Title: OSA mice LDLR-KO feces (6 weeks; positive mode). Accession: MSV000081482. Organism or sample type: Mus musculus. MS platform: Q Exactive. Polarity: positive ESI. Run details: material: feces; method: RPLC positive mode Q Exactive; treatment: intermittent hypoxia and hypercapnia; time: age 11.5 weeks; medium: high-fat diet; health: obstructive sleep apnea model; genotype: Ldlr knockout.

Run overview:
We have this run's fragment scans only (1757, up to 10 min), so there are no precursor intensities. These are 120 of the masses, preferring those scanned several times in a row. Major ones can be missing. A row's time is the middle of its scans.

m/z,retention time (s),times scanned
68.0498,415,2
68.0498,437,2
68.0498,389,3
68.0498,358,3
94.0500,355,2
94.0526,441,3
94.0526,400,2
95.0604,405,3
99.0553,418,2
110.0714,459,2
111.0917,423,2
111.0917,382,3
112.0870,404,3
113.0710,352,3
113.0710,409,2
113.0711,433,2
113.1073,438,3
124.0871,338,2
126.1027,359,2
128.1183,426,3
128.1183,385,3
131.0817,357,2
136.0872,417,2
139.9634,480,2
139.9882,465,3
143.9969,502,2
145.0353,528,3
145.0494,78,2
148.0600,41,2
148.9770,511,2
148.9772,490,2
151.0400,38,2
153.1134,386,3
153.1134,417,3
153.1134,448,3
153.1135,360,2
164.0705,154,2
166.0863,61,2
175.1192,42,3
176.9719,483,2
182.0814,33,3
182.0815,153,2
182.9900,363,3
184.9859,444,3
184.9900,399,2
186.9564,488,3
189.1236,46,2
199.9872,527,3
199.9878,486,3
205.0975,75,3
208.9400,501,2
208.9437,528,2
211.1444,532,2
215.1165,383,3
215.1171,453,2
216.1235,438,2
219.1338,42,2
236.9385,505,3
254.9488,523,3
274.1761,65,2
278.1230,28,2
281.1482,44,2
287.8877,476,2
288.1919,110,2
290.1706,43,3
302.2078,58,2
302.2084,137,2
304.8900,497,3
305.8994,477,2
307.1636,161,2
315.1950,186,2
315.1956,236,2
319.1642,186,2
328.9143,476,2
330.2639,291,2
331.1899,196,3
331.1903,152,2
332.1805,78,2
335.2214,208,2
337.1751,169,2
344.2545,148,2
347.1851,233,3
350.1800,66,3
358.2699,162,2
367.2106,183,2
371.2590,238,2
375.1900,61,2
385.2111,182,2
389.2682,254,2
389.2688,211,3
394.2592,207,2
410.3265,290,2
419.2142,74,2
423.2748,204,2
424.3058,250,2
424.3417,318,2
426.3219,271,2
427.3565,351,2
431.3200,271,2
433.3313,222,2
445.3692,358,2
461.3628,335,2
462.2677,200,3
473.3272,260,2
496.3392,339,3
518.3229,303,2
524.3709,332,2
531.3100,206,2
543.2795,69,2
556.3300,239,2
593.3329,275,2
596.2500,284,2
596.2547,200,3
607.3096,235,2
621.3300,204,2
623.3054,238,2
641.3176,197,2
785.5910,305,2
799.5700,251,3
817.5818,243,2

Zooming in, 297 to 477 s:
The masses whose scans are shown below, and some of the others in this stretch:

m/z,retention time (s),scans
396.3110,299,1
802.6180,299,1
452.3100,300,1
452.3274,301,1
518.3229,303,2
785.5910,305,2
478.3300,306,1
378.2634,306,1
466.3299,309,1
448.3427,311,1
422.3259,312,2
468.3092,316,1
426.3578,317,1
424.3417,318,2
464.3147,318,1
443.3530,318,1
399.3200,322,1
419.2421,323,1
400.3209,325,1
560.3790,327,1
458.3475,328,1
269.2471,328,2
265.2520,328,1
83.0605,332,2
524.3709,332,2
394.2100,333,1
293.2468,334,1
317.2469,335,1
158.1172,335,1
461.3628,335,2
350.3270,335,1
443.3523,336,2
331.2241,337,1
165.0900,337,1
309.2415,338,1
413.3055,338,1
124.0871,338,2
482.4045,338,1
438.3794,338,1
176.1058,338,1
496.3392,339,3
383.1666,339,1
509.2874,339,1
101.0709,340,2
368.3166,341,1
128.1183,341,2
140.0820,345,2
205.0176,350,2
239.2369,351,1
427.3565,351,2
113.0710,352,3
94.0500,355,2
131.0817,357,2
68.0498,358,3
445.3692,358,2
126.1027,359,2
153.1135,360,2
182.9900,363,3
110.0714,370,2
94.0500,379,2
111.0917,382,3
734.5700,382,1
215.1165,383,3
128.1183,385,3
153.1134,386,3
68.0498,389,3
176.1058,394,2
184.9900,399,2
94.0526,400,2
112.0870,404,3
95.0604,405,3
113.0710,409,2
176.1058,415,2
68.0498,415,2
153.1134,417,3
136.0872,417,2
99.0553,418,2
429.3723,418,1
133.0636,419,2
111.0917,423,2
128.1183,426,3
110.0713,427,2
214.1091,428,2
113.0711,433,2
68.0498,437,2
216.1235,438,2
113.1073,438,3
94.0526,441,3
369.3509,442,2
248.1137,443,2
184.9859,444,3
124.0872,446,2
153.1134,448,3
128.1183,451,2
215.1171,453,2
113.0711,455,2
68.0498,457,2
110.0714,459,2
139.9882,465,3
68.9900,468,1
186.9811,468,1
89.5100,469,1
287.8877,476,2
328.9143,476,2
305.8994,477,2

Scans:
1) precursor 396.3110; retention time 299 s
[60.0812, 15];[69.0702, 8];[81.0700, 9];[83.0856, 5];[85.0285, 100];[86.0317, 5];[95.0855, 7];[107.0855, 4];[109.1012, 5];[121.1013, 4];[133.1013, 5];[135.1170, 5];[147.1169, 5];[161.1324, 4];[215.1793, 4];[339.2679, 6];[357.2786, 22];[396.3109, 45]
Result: Ion formula C23H42NO4+; adduct and structure open. Likely class: Fatty Acyls.
Peaks: m/z 396.3109 precursor | m/z 215.1793 C16H23+ | m/z 161.1324 C12H17+ | m/z 147.1169 C11H15+ | m/z 135.1170 C10H15+ | m/z 133.1013 C10H13+ | m/z 121.1013 C9H13+ | m/z 109.1012 C8H13+ | m/z 107.0855 C8H11+ | m/z 95.0855 C7H11+ | m/z 85.0285 C4H5O2+ | m/z 83.0856 C6H11+ | m/z 81.0700 C6H9+ | m/z 69.0702 C5H9+ | m/z 60.0812 C3H10N+

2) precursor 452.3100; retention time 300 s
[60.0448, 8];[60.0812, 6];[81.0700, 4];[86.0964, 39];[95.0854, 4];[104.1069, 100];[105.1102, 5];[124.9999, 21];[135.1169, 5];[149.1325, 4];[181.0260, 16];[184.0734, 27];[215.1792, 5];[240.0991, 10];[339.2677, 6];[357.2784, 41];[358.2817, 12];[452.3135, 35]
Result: Ion C22H47NO6P+, likely [M+H]+ of C22H46NO6P; structure open. Likely class: Glycerophospholipids.
Peaks: m/z 452.3135 precursor | m/z 339.2677 C17H40O4P+ (loss of C5H7NO2) | m/z 240.0991 C8H19NO5P+ | m/z 215.1792 C16H23+ | m/z 184.0734 C5H15NO4P+ | m/z 181.0260 C5H10O5P+ | m/z 135.1169 C10H15+ | m/z 124.9999 C2H6O4P+ | m/z 104.1069 C5H14NO+ | m/z 86.0964 C5H12N+ | m/z 81.0700 C6H9+ | m/z 60.0812 C3H10N+ | m/z 60.0448 C2H6NO+

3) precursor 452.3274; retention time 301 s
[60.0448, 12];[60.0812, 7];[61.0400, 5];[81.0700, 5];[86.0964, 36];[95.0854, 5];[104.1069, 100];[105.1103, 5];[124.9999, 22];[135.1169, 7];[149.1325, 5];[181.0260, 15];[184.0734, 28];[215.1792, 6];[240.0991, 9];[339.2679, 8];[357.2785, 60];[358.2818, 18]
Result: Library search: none. Formula: undetermined. Low-mass fragments fit 149.1325 C11H17+, 135.1169 C10H15+, 104.1069 C5H14NO+, 95.0854 C7H11+, 86.0964 C5H12N+, 81.0700 C6H9+, 60.0812 C3H10N+, 60.0448 C2H6NO+. Commonly read as 104.1069 (choline), though other structures fit.

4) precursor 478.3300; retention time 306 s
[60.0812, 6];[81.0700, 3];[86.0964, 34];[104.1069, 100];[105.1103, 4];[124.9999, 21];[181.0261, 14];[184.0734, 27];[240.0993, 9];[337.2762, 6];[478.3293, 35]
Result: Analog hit: LPC O-16:1 | [M+H]+ | delta -2.0157 | -H2. Ion C24H49NO6P+, neutral C24H48NO6P. Probably two fewer hydrogens (one more ring or double bond); the site is not known. Treat the relationship as a lead only.
Peaks: m/z 478.3293 precursor | m/z 337.2762 C21H37O3+ | m/z 240.0993 C8H19NO5P+ | m/z 184.0734 C5H15NO4P+ | m/z 181.0261 C5H10O5P+ | m/z 124.9999 C2H6O4P+ | m/z 104.1069 C5H14NO+ | m/z 86.0964 C5H12N+ | m/z 60.0812 C3H10N+

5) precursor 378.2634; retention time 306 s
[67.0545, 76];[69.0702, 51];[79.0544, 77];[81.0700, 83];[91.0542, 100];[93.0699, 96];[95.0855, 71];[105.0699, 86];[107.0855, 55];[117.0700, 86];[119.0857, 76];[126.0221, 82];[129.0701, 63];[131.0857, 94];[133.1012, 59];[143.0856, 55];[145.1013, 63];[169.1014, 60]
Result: Ion C22H36NO4+, likely [M+NH4]+ of C22H32O4; structure open.
Chance of each structure for C22H32O4 [M+NH4]+: 0.47 Iloprost, CC#CCC(C)C(O)C=CC1C(O)CC2CC(=CCCCC(=O)O)CC21 | 0.53 none of these
Peaks: m/z 169.1014 C13H13+ | m/z 145.1013 C11H13+ | m/z 143.0856 C11H11+ | m/z 133.1012 C10H13+ | m/z 131.0857 C10H11+ | m/z 129.0701 C10H9+ | m/z 119.0857 C9H11+ | m/z 117.0700 C9H9+ | m/z 107.0855 C8H11+ | m/z 105.0699 C8H9+ | m/z 95.0855 C7H11+ | m/z 93.0699 C7H9+ | m/z 91.0542 C7H7+ | m/z 81.0700 C6H9+ | m/z 79.0544 C6H7+ | m/z 69.0702 C5H9+ | m/z 67.0545 C5H7+

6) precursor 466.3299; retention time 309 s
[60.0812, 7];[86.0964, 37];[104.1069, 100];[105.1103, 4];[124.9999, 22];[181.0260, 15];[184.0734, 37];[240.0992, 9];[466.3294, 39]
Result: [M+H]+ of LPC O-15:1, C23H48NO6P.
Peaks: m/z 466.3294 precursor | m/z 240.0992 C8H19NO5P+ | m/z 184.0734 C5H15NO4P+ | m/z 181.0260 C5H10O5P+ | m/z 124.9999 C2H6O4P+ | m/z 104.1069 C5H14NO+ | m/z 86.0964 C5H12N+ | m/z 60.0812 C3H10N+

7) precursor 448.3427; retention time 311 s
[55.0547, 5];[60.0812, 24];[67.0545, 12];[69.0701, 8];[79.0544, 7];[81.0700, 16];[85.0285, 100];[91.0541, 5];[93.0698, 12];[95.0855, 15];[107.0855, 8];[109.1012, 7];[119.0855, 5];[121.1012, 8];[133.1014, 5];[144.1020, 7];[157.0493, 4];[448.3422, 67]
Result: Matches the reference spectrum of CAR 20:4: C27H45NO4, ion [M+H]+. The chain is known only by its carbons and double bonds. Class: acylcarnitine.
Peaks: m/z 448.3422 precursor | m/z 157.0493 C7H9O4+ | m/z 144.1020 C7H14NO2+ | m/z 133.1014 C10H13+ | m/z 121.1012 C9H13+ | m/z 119.0855 C9H11+ | m/z 109.1012 C8H13+ | m/z 107.0855 C8H11+ | m/z 95.0855 C7H11+ | m/z 93.0698 C7H9+ | m/z 91.0541 C7H7+ | m/z 85.0285 C4H5O2+ | m/z 81.0700 C6H9+ | m/z 79.0544 C6H7+ | m/z 69.0701 C5H9+ | m/z 67.0545 C5H7+ | m/z 60.0812 C3H10N+ | m/z 55.0547 C4H7+

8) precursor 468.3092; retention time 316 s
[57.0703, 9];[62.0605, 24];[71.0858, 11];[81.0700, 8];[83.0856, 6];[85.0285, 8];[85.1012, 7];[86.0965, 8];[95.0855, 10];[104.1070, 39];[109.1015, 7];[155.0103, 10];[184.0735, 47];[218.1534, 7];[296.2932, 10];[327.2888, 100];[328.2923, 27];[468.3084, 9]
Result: Ion formula C22H47NO7P+; adduct and structure open. Likely class: Glycerophospholipids.
Peaks: m/z 468.3084 precursor | m/z 327.2888 C20H39O3+ (loss of C2H8NO4P) | m/z 296.2932 C19H38NO+ (loss of C3H9O6P) | m/z 218.1534 C14H20NO+ | m/z 184.0735 C5H15NO4P+ | m/z 155.0103 C3H8O5P+ | m/z 109.1015 C8H13+ | m/z 104.1070 C5H14NO+ | m/z 95.0855 C7H11+ | m/z 86.0965 C5H12N+ | m/z 85.1012 C6H13+ | m/z 85.0285 C4H5O2+ | m/z 83.0856 C6H11+ | m/z 81.0700 C6H9+ | m/z 71.0858 C5H11+ | m/z 62.0605 C2H8NO+ | m/z 57.0703 C4H9+

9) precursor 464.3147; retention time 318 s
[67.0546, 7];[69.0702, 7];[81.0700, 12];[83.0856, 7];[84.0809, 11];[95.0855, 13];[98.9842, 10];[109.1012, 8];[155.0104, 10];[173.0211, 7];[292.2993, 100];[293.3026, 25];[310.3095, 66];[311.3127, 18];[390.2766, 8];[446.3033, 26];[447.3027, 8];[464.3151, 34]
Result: Ion C23H47NO6P+, likely [M+H]+ of C23H46NO6P; structure open. Likely class: Glycerophospholipids.
Chance of each structure for C23H46NO6P [M+H]+: 0.13 CCCCCC=CCC=CCCCCCCCCNCCOP(=O)(O)OCC(O)CO (in silico) | 0.87 none of these
Peaks: m/z 464.3151 precursor | m/z 446.3033 C23H45NO5P+ (loss of H2O) | m/z 390.2766 C20H41NO4P+ (loss of C3H6O2) | m/z 310.3095 C20H40NO+ (loss of C3H7O5P) | m/z 292.2993 C20H38N+ (loss of C3H9O6P) | m/z 173.0211 C3H10O6P+ | m/z 155.0104 C3H8O5P+ | m/z 109.1012 C8H13+ | m/z 98.9842 H4O4P+ | m/z 95.0855 C7H11+ | m/z 84.0809 C5H10N+ | m/z 83.0856 C6H11+ | m/z 81.0700 C6H9+ | m/z 69.0702 C5H9+ | m/z 67.0546 C5H7+

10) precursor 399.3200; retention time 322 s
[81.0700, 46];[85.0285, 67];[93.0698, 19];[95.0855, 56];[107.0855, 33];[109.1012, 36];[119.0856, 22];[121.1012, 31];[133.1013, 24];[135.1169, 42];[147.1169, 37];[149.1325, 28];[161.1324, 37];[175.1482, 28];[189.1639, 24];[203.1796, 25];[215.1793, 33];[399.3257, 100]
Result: Best formula C22H42N2O4 as [M+H]+; not identified further.
Peaks: m/z 399.3257 precursor | m/z 215.1793 C16H23+ | m/z 203.1796 C15H23+ | m/z 189.1639 C14H21+ | m/z 175.1482 C13H19+ | m/z 161.1324 C12H17+ | m/z 149.1325 C11H17+ | m/z 147.1169 C11H15+ | m/z 135.1169 C10H15+ | m/z 133.1013 C10H13+ | m/z 121.1012 C9H13+ | m/z 119.0856 C9H11+ | m/z 109.1012 C8H13+ | m/z 107.0855 C8H11+ | m/z 95.0855 C7H11+ | m/z 93.0698 C7H9+ | m/z 85.0285 C4H5O2+ | m/z 81.0700 C6H9+

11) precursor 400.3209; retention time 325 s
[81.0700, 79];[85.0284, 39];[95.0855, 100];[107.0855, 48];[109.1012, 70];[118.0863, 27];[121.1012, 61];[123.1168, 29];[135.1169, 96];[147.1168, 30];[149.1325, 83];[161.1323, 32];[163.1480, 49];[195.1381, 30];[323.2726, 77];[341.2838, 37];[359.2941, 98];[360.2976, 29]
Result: Ion formula C26H42NO2+; adduct and structure open. Likely class: Steroids and steroid derivatives.
Peaks: m/z 359.2941 C24H39O2+ (loss of C2H3N) | m/z 341.2838 C24H37O+ (loss of C2H5NO) | m/z 323.2726 C24H35+ (loss of C2H7NO2) | m/z 195.1381 C12H19O2+ | m/z 163.1480 C12H19+ | m/z 161.1323 C12H17+ | m/z 149.1325 C11H17+ | m/z 147.1168 C11H15+ | m/z 135.1169 C10H15+ | m/z 123.1168 C9H15+ | m/z 121.1012 C9H13+ | m/z 118.0863 C5H12NO2+ | m/z 109.1012 C8H13+ | m/z 107.0855 C8H11+ | m/z 95.0855 C7H11+ | m/z 85.0284 C4H5O2+ | m/z 81.0700 C6H9+

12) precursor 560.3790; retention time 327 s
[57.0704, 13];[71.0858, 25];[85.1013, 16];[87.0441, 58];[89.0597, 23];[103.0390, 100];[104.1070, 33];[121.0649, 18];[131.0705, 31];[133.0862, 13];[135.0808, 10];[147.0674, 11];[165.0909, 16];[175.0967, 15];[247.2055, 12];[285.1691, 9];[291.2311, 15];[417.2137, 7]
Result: Ion formula C29H54NO9+; adduct and structure open.
Peaks: m/z 417.2137 C20H33O9+ (loss of C9H21N) | m/z 291.2311 C19H31O2+ | m/z 285.1691 C15H25O5+ | m/z 247.2055 C17H27O+ | m/z 175.0967 C8H15O4+ | m/z 165.0909 C10H13O2+ | m/z 135.0808 C9H11O+ | m/z 133.0862 C6H13O3+ | m/z 131.0705 C6H11O3+ | m/z 121.0649 C8H9O+ | m/z 103.0390 C4H7O3+ | m/z 89.0597 C4H9O2+ | m/z 87.0441 C4H7O2+ | m/z 85.1013 C6H13+ | m/z 71.0858 C5H11+ | m/z 57.0704 C4H9+

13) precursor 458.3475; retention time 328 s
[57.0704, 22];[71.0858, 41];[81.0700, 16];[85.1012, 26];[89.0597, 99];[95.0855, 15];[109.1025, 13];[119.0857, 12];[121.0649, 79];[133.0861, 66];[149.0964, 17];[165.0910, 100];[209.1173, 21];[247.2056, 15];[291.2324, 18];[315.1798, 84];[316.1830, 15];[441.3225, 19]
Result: Ion formula C25H48NO6+; adduct and structure open. Likely class: Benzene and substituted derivatives.
Peaks: m/z 441.3225 C25H45O6+ (loss of NH3) | m/z 315.1798 C16H27O6+ (loss of C9H21N) | m/z 247.2056 C17H27O+ | m/z 209.1173 C12H17O3+ | m/z 165.0910 C10H13O2+ | m/z 149.0964 C10H13O+ | m/z 121.0649 C8H9O+ | m/z 119.0857 C9H11+ | m/z 109.1025 C8H13+ | m/z 95.0855 C7H11+ | m/z 85.1012 C6H13+ | m/z 81.0700 C6H9+ | m/z 71.0858 C5H11+ | m/z 57.0704 C4H9+

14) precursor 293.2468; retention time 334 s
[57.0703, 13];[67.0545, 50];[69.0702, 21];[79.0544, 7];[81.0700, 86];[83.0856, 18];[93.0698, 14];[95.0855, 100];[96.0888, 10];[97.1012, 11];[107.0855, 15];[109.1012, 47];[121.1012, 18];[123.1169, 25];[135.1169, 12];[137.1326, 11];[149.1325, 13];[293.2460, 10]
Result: Tentatively the lipid FA 18:3 methyl ester (C19H32O2, [M+H]+).
Peaks: m/z 293.2460 precursor | m/z 149.1325 C11H17+ (loss of C8H16O2) | m/z 137.1326 C10H17+ (loss of C9H16O2) | m/z 135.1169 C10H15+ (loss of C9H18O2) | m/z 123.1169 C9H15+ (loss of C10H18O2) | m/z 121.1012 C9H13+ (loss of C10H20O2) | m/z 109.1012 C8H13+ (loss of C11H20O2) | m/z 107.0855 C8H11+ (loss of C11H22O2) | m/z 97.1012 C7H13+ (loss of C12H20O2) | m/z 95.0855 C7H11+ (loss of C12H22O2) | m/z 93.0698 C7H9+ | m/z 83.0856 C6H11+ | m/z 81.0700 C6H9+ | m/z 79.0544 C6H7+ | m/z 69.0702 C5H9+ | m/z 67.0545 C5H7+ | m/z 57.0703 C4H9+

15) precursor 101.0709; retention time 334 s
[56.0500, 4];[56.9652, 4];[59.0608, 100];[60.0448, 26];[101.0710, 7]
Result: Ion C4H9N2O+, likely [M+H]+ of C4H8N2O; structure open.
Chance of each structure for C4H8N2O [M+H]+: 0.19 N-(1-aminoethenyl)acetamide, C=C(N)NC(C)=O | 0.07 N-(methyliminomethyl)acetamide, CN=CNC(C)=O | 0.74 none of these
Peaks: m/z 101.0710 precursor | m/z 60.0448 C2H6NO+ (loss of C2H3N) | m/z 59.0608 C2H7N2+ (loss of C2H2O) | m/z 56.0500 C3H6N+ (loss of CH3NO)

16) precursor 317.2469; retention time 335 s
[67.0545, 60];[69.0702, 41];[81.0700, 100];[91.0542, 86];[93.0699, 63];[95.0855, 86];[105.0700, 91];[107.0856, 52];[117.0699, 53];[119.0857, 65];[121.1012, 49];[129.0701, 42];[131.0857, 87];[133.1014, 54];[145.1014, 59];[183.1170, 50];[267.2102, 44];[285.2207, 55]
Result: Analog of 6-pentadeca-1,3,6,9-tetraenyloxan-2-one (CCCCCC=CCC=CCC=CC=CC1CCCC(=O)O1); mass difference +14.0157, +CH2. Ion C21H33O2+, neutral C21H32O2. Likely change: one more CH2 (methylated form or homolog). The link is tentative.
Peaks: m/z 285.2207 C20H29O+ (loss of CH4O) | m/z 267.2102 C20H27+ | m/z 145.1014 C11H13+ (loss of C10H20O2) | m/z 133.1014 C10H13+ (loss of C11H20O2) | m/z 131.0857 C10H11+ (loss of C11H22O2) | m/z 129.0701 C10H9+ (loss of C11H24O2) | m/z 121.1012 C9H13+ (loss of C12H20O2) | m/z 119.0857 C9H11+ (loss of C12H22O2) | m/z 117.0699 C9H9+ | m/z 107.0856 C8H11+ | m/z 105.0700 C8H9+ | m/z 95.0855 C7H11+ | m/z 93.0699 C7H9+ | m/z 91.0542 C7H7+ | m/z 81.0700 C6H9+ | m/z 69.0702 C5H9+ | m/z 67.0545 C5H7+

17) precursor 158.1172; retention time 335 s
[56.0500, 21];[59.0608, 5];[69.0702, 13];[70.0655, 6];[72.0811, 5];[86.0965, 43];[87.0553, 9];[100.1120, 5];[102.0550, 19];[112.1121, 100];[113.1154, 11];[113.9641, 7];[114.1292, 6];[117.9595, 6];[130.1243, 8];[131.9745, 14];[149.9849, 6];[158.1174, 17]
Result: Ion C8H16NO2+, likely [M+H]+ of C8H15NO2; structure open.
Chance of each structure for C8H15NO2 [M+H]+: 0.12 2-(ethenylamino)-4-methylpentanoic acid, C=CNC(CC(C)C)C(=O)O | 0.04 2-methyl-4-(2-methylpropyl)-1,3-oxazolidin-5-one, CC(C)CC1NC(C)OC1=O | 0.84 none of these
Peaks: m/z 158.1174 precursor | m/z 112.1121 C7H14N+ (loss of CH2O2) | m/z 102.0550 C4H8NO2+ (loss of C4H8) | m/z 100.1120 C6H14N+ (loss of C2H2O2) | m/z 86.0965 C5H12N+ (loss of C3H4O2) | m/z 72.0811 C4H10N+ (loss of C4H6O2) | m/z 70.0655 C4H8N+ (loss of C4H8O2) | m/z 69.0702 C5H9+ (loss of C3H7NO2) | m/z 56.0500 C3H6N+ (loss of C5H10O2)

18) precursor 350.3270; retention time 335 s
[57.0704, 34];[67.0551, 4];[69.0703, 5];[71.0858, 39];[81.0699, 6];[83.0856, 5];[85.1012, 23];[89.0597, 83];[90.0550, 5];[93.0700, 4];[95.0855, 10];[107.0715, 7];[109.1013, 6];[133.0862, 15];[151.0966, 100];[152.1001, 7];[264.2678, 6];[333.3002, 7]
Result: Tentatively 2-[2-(2-tridecoxyethoxy)ethoxy]ethanol, CCCCCCCCCCCCCOCCOCCOCCO or a related isomer (C19H40O4, [M+NH4]+). Likely class: Organooxygen compounds.
Peaks: m/z 333.3002 C19H41O4+ (loss of NH3) | m/z 264.2678 C18H34N+ | m/z 151.0966 C6H15O4+ (loss of C13H29N) | m/z 109.1013 C8H13+ | m/z 107.0715 C4H11O3+ | m/z 95.0855 C7H11+ | m/z 93.0700 C7H9+ | m/z 85.1012 C6H13+ | m/z 83.0856 C6H11+ | m/z 81.0699 C6H9+ | m/z 71.0858 C5H11+ | m/z 69.0703 C5H9+ | m/z 57.0704 C4H9+

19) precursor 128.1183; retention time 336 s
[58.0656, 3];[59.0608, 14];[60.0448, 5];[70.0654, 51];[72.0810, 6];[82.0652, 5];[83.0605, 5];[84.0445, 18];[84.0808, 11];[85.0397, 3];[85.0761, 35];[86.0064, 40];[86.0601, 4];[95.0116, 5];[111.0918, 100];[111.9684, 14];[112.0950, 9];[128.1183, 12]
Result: Ion C6H14N3+, likely [M+H]+ of C6H13N3; structure open.
Peaks: m/z 128.1183 precursor | m/z 111.0918 C6H11N2+ (loss of NH3) | m/z 85.0761 C4H9N2+ (loss of C2H5N) | m/z 84.0808 C5H10N+ (loss of CH4N2) | m/z 83.0605 C4H7N2+ (loss of C2H7N) | m/z 82.0652 C5H8N+ (loss of CH6N2) | m/z 72.0810 C4H10N+ (loss of C2H4N2) | m/z 70.0654 C4H8N+ (loss of C2H6N2) | m/z 59.0608 C2H7N2+ (loss of C4H7N)

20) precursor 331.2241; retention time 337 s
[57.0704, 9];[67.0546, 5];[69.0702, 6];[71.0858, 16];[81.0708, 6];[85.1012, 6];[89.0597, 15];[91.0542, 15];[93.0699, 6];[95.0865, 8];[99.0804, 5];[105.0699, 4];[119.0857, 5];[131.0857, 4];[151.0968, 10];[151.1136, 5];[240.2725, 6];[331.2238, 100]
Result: Tentatively the lipid FA 18:3;O methyl ester (C19H32O3, [M+Na]+). Another ion of the same compound would help confirm this.
Peaks: m/z 331.2238 precursor | m/z 131.0857 C10H11+ | m/z 119.0857 C9H11+ | m/z 105.0699 C8H9+ | m/z 99.0804 C6H11O+ | m/z 95.0865 C7H11+ | m/z 93.0699 C7H9+ | m/z 91.0542 C7H7+ | m/z 85.1012 C6H13+ | m/z 81.0708 C6H9+ | m/z 71.0858 C5H11+ | m/z 69.0702 C5H9+ | m/z 67.0546 C5H7+ | m/z 57.0704 C4H9+

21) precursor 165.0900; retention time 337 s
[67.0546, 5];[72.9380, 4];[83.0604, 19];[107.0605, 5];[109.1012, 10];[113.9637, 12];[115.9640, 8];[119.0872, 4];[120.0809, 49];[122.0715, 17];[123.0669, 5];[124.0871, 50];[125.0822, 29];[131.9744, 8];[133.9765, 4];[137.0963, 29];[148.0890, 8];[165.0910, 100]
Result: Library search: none. Formula: undetermined. Neutral losses: CO to 137.0963. Low-mass fragments fit 120.0809 C8H10N+, 109.1012 C8H13+, 67.0546 C5H7+. Commonly read as 120.0809 (phenylalanine immonium), though other structures fit.

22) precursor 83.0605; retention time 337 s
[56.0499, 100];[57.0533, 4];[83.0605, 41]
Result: Tentatively Fomepizole, Cc1cn[nH]c1 (C4H6N2, [M+H]+).
Chance of each structure for C4H6N2 [M+H]+: 0.66 Fomepizole, Cc1cn[nH]c1 | 0.09 4-methylimidazole, Cc1cnc[nH]1 | 0.25 none of these
Peaks: m/z 83.0605 precursor | m/z 56.0499 C3H6N+ (loss of HCN)

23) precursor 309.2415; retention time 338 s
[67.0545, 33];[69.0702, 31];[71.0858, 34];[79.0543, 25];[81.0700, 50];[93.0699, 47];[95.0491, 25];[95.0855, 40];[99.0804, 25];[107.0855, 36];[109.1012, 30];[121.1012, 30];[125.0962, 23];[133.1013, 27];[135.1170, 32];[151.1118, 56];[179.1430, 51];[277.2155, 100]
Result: Appears at about the same time as scan 20, and together they fit one molecule, C19H32O3, as [M+Na]+ there and [M+H]+ here. Likely the lipid FA 18:3;O methyl ester (C19H32O3, [M+H]+).
Peaks: m/z 277.2155 C18H29O2+ (loss of CH4O) | m/z 179.1430 C12H19O+ (loss of C7H14O2) | m/z 151.1118 C10H15O+ (loss of C9H18O2) | m/z 135.1170 C10H15+ (loss of C9H18O3) | m/z 133.1013 C10H13+ (loss of C9H20O3) | m/z 125.0962 C8H13O+ (loss of C11H20O2) | m/z 121.1012 C9H13+ (loss of C10H20O3) | m/z 109.1012 C8H13+ | m/z 107.0855 C8H11+ | m/z 99.0804 C6H11O+ | m/z 95.0855 C7H11+ | m/z 95.0491 C6H7O+ | m/z 93.0699 C7H9+ | m/z 81.0700 C6H9+ | m/z 79.0543 C6H7+ | m/z 71.0858 C5H11+ | m/z 69.0702 C5H9+ | m/z 67.0545 C5H7+

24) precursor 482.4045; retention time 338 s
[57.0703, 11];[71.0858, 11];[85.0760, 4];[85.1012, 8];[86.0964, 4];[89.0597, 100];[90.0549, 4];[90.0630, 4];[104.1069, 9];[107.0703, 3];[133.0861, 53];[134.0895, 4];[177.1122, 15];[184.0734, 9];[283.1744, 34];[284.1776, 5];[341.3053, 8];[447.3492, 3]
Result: Ion C25H56NO7+, likely [M+NH4]+ of C25H52O7; structure open.
Chance of each structure for C25H52O7 [M+NH4]+: 0.13 CCCCCCCCCCCCCOCCOCCOCCOCCOCCOCCO | 0.07 CCCCCCCCCCCC(C)OCCOCCOCCOCCOCCOCCO (in silico) | 0.80 none of these
Peaks: m/z 283.1744 C12H27O7+ (loss of C13H29N) | m/z 85.1012 C6H13+ | m/z 71.0858 C5H11+ | m/z 57.0703 C4H9+

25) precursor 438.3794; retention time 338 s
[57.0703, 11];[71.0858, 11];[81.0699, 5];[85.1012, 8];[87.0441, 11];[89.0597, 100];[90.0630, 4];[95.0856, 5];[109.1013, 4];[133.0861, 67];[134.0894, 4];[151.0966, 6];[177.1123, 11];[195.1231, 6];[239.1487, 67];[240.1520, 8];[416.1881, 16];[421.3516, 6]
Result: Ion C23H52NO6+, likely [M+NH4]+ of C23H48O6; structure open. Likely class: Organooxygen compounds.
Chance of each structure for C23H48O6 [M+NH4]+: 0.13 2-[2-[2-[2-(2-tridecoxyethoxy)ethoxy]ethoxy]ethoxy]ethanol, CCCCCCCCCCCCCOCCOCCOCCOCCOCCO | 0.08 CCCCCCCCCCCC(C)OCCOCCOCCOCCOCCO (in silico) | 0.03 CCCCCCCC(CCCCC)OCCOCCOCCOCCOCCO | 0.76 none of these
Peaks: m/z 421.3516 C23H49O6+ (loss of NH3) | m/z 239.1487 C10H23O6+ (loss of C13H29N) | m/z 195.1231 C8H19O5+ | m/z 151.0966 C6H15O4+ | m/z 109.1013 C8H13+ | m/z 95.0856 C7H11+ | m/z 87.0441 C4H7O2+ | m/z 85.1012 C6H13+ | m/z 81.0699 C6H9+ | m/z 71.0858 C5H11+ | m/z 57.0703 C4H9+

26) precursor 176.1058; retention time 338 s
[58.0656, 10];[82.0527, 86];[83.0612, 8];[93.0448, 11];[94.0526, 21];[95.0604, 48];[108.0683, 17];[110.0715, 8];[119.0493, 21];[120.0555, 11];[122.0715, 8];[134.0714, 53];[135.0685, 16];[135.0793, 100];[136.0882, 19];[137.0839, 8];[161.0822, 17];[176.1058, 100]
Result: Tentative composition C11H14NO+. Another ion of the same compound would help confirm this.

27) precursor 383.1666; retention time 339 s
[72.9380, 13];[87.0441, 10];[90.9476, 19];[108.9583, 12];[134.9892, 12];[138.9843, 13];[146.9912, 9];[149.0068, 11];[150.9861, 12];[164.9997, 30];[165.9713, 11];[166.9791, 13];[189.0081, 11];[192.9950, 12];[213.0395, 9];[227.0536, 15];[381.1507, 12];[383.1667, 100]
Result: Probably not a sample metabolite as such: iron adduct ion, FeC14H35N2O4S+.

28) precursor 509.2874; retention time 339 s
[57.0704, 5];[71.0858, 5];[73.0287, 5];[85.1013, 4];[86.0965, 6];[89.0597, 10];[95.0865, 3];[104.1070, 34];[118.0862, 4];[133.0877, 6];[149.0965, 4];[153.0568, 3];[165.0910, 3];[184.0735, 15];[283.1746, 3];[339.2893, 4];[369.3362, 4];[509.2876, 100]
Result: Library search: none. Formula: undetermined. Low-mass fragments fit 118.0862 C5H12NO2+, 104.1070 C5H14NO+, 95.0865 C7H11+, 89.0597 C4H9O2+, 86.0965 C5H12N+, 85.1013 C6H13+, 73.0287 C3H5O2+, 71.0858 C5H11+, 57.0704 C4H9+. Commonly read as 104.1070 (choline), 89.0597 (polyethylene glycol unit), though other structures fit.

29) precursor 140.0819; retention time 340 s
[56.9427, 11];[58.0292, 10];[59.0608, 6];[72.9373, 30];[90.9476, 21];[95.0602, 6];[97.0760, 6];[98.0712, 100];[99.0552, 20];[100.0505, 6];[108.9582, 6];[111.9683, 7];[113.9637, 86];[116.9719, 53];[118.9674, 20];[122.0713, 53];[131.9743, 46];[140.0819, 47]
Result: Ion C6H10N3O+, likely [M+H]+ of C6H9N3O; structure open. Much of the strong signal is not assigned to this ion.

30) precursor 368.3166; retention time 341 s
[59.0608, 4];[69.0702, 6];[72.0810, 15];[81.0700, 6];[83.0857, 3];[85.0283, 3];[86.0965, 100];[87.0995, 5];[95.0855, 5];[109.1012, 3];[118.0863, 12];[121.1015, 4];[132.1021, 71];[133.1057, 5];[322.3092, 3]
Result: Tentatively the lipid FA 16:1 amide of leucine (C22H41NO3, [M+H]+).
Peaks: m/z 132.1021 C6H14NO2+ | m/z 121.1015 C9H13+ | m/z 118.0863 C5H12NO2+ | m/z 95.0855 C7H11+ | m/z 86.0965 C5H12N+ | m/z 81.0700 C6H9+ | m/z 72.0810 C4H10N+ | m/z 69.0702 C5H9+

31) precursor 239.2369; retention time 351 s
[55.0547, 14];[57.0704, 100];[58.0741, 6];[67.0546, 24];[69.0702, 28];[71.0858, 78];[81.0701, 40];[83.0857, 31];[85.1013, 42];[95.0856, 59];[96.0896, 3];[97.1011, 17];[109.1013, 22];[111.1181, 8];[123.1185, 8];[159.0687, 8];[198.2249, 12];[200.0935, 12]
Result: Ion formula C16H31O+; adduct and structure open. Likely class: Fatty Acyls.
Peaks: m/z 111.1181 C8H15+ (loss of C8H16O) | m/z 109.1013 C8H13+ (loss of C8H18O) | m/z 97.1011 C7H13+ (loss of C9H18O) | m/z 95.0856 C7H11+ (loss of C9H20O) | m/z 85.1013 C6H13+ (loss of C10H18O) | m/z 83.0857 C6H11+ (loss of C10H20O) | m/z 81.0701 C6H9+ (loss of C10H22O) | m/z 71.0858 C5H11+ (loss of C11H20O) | m/z 69.0702 C5H9+ (loss of C11H22O) | m/z 67.0546 C5H7+ (loss of C11H24O) | m/z 57.0704 C4H9+ (loss of C12H22O) | m/z 55.0547 C4H7+ (loss of C12H24O)

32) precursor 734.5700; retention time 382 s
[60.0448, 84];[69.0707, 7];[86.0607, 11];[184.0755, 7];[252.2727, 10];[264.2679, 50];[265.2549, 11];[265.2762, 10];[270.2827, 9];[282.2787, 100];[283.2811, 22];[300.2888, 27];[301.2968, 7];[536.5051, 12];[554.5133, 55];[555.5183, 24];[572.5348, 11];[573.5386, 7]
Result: Ion C40H80NO10+, likely [M+H]+ of C40H79NO10; structure open.
Peaks: m/z 554.5133 C34H68NO4+ (loss of C6H12O6) | m/z 536.5051 C34H66NO3+ (loss of C6H14O7) | m/z 300.2888 C18H38NO2+ | m/z 282.2787 C18H36NO+ | m/z 265.2549 C18H33O+ | m/z 264.2679 C18H34N+ | m/z 184.0755 C12H10NO+ | m/z 86.0607 C4H8NO+ | m/z 69.0707 C5H9+ | m/z 60.0448 C2H6NO+

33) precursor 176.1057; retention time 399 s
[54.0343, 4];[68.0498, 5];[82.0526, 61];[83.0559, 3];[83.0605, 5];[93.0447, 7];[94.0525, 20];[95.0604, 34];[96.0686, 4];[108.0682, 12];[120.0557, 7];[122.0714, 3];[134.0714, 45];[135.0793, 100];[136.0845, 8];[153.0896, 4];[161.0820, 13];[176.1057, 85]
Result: Ion formula C9H15NNaO+; adduct and structure open. Another ion of the same compound would help confirm this.
Peaks: m/z 176.1057 precursor | m/z 68.0498 C4H6N+ (loss of C5H9NaO) | m/z 54.0343 C3H4N+ (loss of C6H11NaO)

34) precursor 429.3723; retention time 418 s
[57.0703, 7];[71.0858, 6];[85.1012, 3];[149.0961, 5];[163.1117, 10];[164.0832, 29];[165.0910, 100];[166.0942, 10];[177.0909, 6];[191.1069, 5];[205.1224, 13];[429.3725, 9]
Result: Ion formula C29H49O2+; adduct and structure open. Likely class: Prenol lipids.
Chance of each structure for C29H48O2 [M+H]+: 0.26 Cc1c(C)c2c(c(C)c1O)CCC(C)(C=CCC(C)CCCC(C)CCCC(C)C)O2 | 0.74 none of these
Peaks: m/z 429.3725 precursor | m/z 205.1224 C13H17O2+ | m/z 191.1069 C12H15O2+ | m/z 177.0909 C11H13O2+ | m/z 165.0910 C10H13O2+ | m/z 163.1117 C11H15O+ | m/z 149.0961 C10H13O+ | m/z 71.0858 C5H11+ | m/z 57.0703 C4H9+

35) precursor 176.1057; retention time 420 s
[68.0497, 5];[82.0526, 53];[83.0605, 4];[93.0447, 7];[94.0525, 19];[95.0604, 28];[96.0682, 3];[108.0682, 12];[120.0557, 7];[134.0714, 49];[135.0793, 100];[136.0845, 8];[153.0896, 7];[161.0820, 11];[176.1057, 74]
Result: Ion formula C9H15NNaO+; adduct and structure open. Another ion of the same compound would help confirm this.
Peaks: m/z 176.1057 precursor | m/z 68.0497 C4H6N+ (loss of C5H9NaO)

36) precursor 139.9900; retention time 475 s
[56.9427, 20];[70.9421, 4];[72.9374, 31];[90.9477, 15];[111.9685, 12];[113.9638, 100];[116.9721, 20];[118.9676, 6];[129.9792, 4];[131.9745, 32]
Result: Likely inorganic or metal-containing ion.

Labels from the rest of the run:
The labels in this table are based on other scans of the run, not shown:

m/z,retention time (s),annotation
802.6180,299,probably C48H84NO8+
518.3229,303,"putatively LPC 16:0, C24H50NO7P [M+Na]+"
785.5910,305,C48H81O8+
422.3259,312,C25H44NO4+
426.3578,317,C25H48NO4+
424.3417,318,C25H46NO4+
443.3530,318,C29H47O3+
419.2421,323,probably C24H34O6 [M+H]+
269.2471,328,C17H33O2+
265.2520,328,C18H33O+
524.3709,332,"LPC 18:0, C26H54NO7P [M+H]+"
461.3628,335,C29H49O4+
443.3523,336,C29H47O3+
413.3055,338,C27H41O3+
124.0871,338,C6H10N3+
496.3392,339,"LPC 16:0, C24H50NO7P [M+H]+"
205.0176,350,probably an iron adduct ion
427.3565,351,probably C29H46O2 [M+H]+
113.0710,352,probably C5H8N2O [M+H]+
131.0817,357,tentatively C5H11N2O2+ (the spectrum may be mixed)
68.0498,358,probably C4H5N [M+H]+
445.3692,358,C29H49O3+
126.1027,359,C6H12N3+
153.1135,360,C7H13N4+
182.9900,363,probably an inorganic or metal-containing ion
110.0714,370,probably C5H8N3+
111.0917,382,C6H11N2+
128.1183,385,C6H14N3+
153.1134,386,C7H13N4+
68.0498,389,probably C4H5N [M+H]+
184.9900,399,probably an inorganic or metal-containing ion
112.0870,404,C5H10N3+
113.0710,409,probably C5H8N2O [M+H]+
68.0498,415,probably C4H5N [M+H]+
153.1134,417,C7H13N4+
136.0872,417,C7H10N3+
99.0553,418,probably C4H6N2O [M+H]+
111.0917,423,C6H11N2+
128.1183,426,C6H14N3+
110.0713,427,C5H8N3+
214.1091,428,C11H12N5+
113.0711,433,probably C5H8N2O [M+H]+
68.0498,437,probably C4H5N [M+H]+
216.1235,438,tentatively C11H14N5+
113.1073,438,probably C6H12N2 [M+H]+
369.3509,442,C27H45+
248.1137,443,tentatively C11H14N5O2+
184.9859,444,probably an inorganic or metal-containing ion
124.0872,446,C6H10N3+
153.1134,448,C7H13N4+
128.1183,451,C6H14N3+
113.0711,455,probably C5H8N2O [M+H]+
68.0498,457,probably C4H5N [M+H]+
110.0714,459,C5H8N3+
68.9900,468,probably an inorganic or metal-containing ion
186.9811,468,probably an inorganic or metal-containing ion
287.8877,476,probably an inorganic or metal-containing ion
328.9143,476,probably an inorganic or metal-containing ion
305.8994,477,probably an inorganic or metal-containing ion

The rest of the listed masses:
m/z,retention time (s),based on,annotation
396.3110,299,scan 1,C23H42NO4+
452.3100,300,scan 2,probably C22H46NO6P [M+H]+
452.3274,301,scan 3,unassigned
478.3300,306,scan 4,probably C24H48NO6P [M+H]+
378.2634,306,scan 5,probably C22H32O4 [M+NH4]+
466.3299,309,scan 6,"LPC O-15:1, C23H48NO6P [M+H]+"
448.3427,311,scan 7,"putatively CAR 20:4, C27H45NO4 [M+H]+"
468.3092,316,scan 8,C22H47NO7P+
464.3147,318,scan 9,probably C23H46NO6P [M+H]+
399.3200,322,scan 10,probably C22H42N2O4 [M+H]+
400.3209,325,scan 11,C26H42NO2+
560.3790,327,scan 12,C29H54NO9+
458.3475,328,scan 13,C25H48NO6+
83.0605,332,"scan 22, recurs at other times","tentatively Fomepizole, C4H6N2 [M+H]+ (perhaps background, or a peak's tail)"
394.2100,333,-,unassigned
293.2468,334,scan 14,"tentatively FA 18:3 methyl ester, C19H32O2 [M+H]+"
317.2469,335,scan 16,C21H33O2+
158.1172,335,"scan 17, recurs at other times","probably C8H15NO2 [M+H]+ (perhaps background, or a peak's tail)"
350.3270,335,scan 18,"tentatively 2-[2-(2-tridecoxyethoxy)ethoxy]ethanol or an isomer, C19H40O4 [M+NH4]+, usually a lab contaminant"
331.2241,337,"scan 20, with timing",probably [M+Na]+ of the molecule that gives 309.2415 (likely FA 18:3;O methyl ester)
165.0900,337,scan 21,unassigned
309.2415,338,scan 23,"likely FA 18:3;O methyl ester, C19H32O3 [M+H]+"
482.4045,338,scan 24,"probably C25H52O7 [M+NH4]+, in a PEG-type series, so probably a contaminant"
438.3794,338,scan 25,"probably C23H48O6 [M+NH4]+, in a PEG-type series, so probably a contaminant"
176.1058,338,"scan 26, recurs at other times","tentatively C11H14NO+ (perhaps background, or a peak's tail)"
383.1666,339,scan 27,probably an iron adduct ion
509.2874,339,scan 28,unassigned
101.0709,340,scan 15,probably C4H8N2O [M+H]+
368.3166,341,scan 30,"tentatively FA 16:1 amide of leucine, C22H41NO3 [M+H]+"
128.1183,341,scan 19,probably C6H13N3 [M+H]+
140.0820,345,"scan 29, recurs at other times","probably C6H9N3O [M+H]+ (the spectrum may be mixed) (perhaps background, or a peak's tail)"
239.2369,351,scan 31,C16H31O+
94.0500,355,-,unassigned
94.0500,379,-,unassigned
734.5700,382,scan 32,probably C40H79NO10 [M+H]+
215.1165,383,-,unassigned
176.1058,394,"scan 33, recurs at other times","probably C9H15NNaO+ (perhaps background, or a peak's tail)"
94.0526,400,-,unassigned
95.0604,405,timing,probably [M+H-H2O]+ of the molecule that gives 113.0710 (C5H8N2O)
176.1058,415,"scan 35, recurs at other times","probably C9H15NNaO+ (perhaps background, or a peak's tail)"
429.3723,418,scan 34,C29H49O2+
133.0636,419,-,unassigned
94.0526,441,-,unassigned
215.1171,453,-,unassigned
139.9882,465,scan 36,probably an inorganic or metal-containing ion
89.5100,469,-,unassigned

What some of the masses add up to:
- At 338 s, 2 masses probably come from one molecule, likely FA 18:3;O methyl ester (C19H32O3): 309.2415 [M+H]+ and 331.2241 [M+Na]+.
- At 409 s, 2 masses probably come from one molecule, C5H8N2O: 113.0710 [M+H]+ and 95.0604 [M+H-H2O]+.